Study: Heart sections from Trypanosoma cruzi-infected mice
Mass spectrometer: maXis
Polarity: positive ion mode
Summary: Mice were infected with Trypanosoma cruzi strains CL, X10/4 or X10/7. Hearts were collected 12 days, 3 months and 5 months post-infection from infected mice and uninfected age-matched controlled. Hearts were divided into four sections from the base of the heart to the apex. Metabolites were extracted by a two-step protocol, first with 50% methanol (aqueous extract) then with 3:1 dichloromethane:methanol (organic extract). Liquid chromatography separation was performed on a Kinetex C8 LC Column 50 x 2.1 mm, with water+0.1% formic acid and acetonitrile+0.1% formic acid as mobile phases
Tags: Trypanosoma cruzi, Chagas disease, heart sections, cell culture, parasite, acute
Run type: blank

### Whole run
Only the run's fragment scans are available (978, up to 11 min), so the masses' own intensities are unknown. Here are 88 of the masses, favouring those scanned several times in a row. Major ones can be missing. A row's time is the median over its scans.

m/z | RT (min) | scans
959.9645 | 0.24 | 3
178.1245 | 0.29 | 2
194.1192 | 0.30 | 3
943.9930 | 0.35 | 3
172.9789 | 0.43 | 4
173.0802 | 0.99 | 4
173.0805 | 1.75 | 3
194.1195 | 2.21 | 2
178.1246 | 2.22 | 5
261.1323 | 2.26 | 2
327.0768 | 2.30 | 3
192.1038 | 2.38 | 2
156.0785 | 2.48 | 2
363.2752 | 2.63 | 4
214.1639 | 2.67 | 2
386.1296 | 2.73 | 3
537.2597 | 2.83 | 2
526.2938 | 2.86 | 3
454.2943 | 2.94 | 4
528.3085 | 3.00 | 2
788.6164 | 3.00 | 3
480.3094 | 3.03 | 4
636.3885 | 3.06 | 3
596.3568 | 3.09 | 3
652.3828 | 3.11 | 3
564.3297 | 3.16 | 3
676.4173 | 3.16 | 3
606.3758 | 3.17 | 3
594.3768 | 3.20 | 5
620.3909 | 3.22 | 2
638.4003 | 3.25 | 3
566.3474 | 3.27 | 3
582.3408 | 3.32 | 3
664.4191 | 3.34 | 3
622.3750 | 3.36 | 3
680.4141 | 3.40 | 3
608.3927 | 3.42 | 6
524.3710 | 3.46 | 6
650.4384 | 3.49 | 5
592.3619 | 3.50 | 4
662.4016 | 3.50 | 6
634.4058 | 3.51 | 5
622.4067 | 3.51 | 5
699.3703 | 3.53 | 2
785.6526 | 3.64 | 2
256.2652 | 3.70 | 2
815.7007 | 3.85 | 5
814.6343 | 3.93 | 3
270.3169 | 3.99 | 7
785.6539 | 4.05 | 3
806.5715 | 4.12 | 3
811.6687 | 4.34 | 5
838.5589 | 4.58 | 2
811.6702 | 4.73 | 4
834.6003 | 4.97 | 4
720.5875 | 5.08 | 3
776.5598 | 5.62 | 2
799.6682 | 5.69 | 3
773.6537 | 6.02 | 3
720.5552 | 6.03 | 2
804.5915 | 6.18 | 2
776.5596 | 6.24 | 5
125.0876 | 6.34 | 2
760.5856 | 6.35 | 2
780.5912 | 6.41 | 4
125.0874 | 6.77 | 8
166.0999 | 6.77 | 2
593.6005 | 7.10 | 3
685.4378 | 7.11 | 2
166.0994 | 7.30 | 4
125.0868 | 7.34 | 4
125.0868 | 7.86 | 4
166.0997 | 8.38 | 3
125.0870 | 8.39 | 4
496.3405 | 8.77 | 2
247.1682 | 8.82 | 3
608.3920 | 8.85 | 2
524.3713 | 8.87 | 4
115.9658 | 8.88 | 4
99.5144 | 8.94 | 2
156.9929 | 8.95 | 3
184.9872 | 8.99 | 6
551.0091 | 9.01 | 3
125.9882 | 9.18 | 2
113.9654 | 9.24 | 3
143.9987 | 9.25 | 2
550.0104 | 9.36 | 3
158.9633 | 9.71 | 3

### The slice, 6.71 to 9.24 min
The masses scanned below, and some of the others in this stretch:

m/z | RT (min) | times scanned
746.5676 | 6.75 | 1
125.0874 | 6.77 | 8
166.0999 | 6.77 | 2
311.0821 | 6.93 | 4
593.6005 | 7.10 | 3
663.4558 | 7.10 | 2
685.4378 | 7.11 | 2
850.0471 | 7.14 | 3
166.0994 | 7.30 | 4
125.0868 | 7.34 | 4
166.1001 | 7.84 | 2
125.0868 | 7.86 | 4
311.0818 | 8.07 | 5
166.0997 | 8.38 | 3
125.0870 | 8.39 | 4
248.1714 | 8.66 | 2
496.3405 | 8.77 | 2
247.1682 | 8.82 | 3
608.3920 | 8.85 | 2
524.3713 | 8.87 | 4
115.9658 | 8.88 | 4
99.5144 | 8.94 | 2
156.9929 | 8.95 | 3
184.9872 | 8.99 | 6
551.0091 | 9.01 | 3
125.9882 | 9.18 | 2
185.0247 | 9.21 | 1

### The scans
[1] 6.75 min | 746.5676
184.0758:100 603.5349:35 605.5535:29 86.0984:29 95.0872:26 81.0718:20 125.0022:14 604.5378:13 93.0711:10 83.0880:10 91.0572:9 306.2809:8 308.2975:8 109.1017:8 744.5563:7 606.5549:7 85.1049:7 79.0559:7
Ion formula C41H81NO8P+; adduct and structure open. Estimated probability 0.97. Likely class: Glycerophospholipids.
Assigned peaks:
93.0711 = C7H9+
109.1017 = C8H13+
184.0758 = C12H10NO+
306.2809 = C20H36NO+
308.2975 = C20H38NO+
603.5349 = C39H71O4+
605.5535 = C39H73O4+

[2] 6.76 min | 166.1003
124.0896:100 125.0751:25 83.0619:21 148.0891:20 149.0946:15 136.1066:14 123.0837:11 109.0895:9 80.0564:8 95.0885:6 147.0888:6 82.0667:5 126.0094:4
Mass differences fit H2O to 148.0891, C2H2O to 124.0896. No confident formula. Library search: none.

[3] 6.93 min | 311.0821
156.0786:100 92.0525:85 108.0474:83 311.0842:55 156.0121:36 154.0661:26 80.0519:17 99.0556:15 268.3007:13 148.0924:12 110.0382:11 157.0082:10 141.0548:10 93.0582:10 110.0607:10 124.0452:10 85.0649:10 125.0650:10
Fragments with one fitting formula: 99.0556 C4H7N2O+. Candidate ion formulas, none certain: C12H15N4O4S+, score 0.12. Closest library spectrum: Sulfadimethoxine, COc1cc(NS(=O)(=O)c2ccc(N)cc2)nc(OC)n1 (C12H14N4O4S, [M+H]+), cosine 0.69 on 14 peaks; too weak to name it. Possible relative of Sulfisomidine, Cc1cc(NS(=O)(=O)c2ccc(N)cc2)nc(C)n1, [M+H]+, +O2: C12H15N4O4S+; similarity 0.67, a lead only.

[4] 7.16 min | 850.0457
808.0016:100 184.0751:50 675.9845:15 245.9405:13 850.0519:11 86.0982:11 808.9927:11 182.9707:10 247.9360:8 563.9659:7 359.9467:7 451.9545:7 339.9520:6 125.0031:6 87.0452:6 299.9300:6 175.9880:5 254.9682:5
Mass differences fit C3H6 to 808.0016. Fragments with one fitting formula: 87.0452 C4H7O2+. No confident formula. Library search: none.

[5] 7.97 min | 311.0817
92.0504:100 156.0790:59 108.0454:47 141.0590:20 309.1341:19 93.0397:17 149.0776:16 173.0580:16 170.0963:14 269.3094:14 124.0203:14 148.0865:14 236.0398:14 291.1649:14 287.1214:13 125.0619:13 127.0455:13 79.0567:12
[M+H]+ of C12H14N4O4S; best candidate, uncertain: Sulfadimethoxine, COc1cc(NS(=O)(=O)c2ccc(N)cc2)nc(OC)n1. Estimated probability 0.56.
Structure candidates for C12H14N4O4S [M+H]+, most likely first:
Sulfadimethoxine, COc1cc(NS(=O)(=O)c2ccc(N)cc2)nc(OC)n1: 56%
Sulfadoxine, COc1ncnc(NS(=O)(=O)c2ccc(N)cc2)c1OC: 12%
sulphamoprine, COc1cc(OC)nc(NS(=O)(=O)c2ccc(N)cc2)n1: 6%
COc1cc(NS(=O)(=O)c2ccc(N)cc2)nc(CO)n1 (in silico): 3%
something else: 23%
Assigned peaks:
92.0504 = C6H6N+
108.0454 = C6H6NO+
148.0865 = C8H10N3+
236.0398 = C11H10NO3S+

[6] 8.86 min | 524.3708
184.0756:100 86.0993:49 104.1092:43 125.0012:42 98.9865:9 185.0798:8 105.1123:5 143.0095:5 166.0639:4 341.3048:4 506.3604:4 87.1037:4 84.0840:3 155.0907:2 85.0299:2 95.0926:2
Ion formula C26H55NO7P+; adduct and structure open. Estimated probability 1.00.
Assigned peaks:
143.0095 = C2H8O5P+
184.0756 = C12H10NO+
341.3048 = C21H41O3+

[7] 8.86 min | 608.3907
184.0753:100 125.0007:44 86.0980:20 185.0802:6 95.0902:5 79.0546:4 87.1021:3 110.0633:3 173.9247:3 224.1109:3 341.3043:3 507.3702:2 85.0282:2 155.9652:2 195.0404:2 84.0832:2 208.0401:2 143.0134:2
Likely formula C30H58NO9P ([M+H]+, ion C30H59NO9P+). Estimated probability 0.90.
Assigned peaks:
79.0546 = C6H7+
184.0753 = C12H10NO+

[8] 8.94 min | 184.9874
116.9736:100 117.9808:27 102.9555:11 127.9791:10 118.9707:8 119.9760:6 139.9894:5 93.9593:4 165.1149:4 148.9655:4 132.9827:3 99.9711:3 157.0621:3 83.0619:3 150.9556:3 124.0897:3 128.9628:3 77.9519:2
Likely inorganic or metal-containing ion. Estimated probability 0.80.

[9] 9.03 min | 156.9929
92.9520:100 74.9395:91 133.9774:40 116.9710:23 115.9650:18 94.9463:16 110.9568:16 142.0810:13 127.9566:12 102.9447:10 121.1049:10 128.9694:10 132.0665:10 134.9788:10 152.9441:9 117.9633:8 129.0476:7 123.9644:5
Likely inorganic or metal-containing ion. Estimated probability 0.80.

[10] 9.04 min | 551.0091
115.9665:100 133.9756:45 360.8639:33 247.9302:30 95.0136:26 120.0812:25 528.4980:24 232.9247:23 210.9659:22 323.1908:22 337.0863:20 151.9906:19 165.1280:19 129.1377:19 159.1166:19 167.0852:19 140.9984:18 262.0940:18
Fragments with one fitting formula: 129.1377 C7H17N2+, 120.0812 C8H10N+, 95.0136 C5H3O2+. Often a marker: 120.0812 (phenylalanine immonium); isomers are possible. No confident formula. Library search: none.

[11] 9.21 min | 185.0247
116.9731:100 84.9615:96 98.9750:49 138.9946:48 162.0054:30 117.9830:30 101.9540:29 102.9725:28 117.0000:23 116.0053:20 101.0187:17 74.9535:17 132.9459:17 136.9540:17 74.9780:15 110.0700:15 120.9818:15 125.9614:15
No confident formula. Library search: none.

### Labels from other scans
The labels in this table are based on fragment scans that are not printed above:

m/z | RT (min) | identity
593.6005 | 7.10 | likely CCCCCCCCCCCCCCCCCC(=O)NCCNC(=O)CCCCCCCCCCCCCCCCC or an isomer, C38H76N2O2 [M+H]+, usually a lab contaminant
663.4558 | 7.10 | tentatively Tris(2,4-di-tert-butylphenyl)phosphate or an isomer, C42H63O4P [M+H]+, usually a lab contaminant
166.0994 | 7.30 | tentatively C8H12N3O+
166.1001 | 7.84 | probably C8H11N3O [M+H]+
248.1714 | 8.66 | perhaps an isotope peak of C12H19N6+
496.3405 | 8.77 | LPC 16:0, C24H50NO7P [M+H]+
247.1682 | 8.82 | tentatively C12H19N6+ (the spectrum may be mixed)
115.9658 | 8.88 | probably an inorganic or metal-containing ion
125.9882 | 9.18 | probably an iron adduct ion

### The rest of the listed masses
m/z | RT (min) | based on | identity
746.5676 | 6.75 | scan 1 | C41H81NO8P+
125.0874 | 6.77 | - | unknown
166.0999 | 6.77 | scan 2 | unknown
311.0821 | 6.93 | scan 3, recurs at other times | unknown (perhaps background, or a peak's tail)
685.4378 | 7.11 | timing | probably [M+Na]+ of the molecule that gives 663.4558 (tentatively Tris(2,4-di-tert-butylphenyl)phosphate or an isomer), usually a lab contaminant
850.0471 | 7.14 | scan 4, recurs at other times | unknown (perhaps background, or a peak's tail)
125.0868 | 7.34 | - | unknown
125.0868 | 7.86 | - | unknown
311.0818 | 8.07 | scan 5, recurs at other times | tentatively Sulfadimethoxine, C12H14N4O4S [M+H]+, often an added standard (perhaps background, or a peak's tail)
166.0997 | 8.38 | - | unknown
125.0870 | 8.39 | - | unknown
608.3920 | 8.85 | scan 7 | probably C30H58NO9P [M+H]+
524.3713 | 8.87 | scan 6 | C26H55NO7P+
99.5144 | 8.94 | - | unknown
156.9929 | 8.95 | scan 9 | probably an inorganic or metal-containing ion
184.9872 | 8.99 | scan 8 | probably an inorganic or metal-containing ion
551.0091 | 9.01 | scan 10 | unknown
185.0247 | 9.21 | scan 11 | unknown

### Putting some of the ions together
- At 7.10 min, 2 masses probably come from one molecule, tentatively Tris(2,4-di-tert-butylphenyl)phosphate or an isomer (C42H63O4P), usually a lab contaminant: 663.4558 [M+H]+ and 685.4378 [M+Na]+.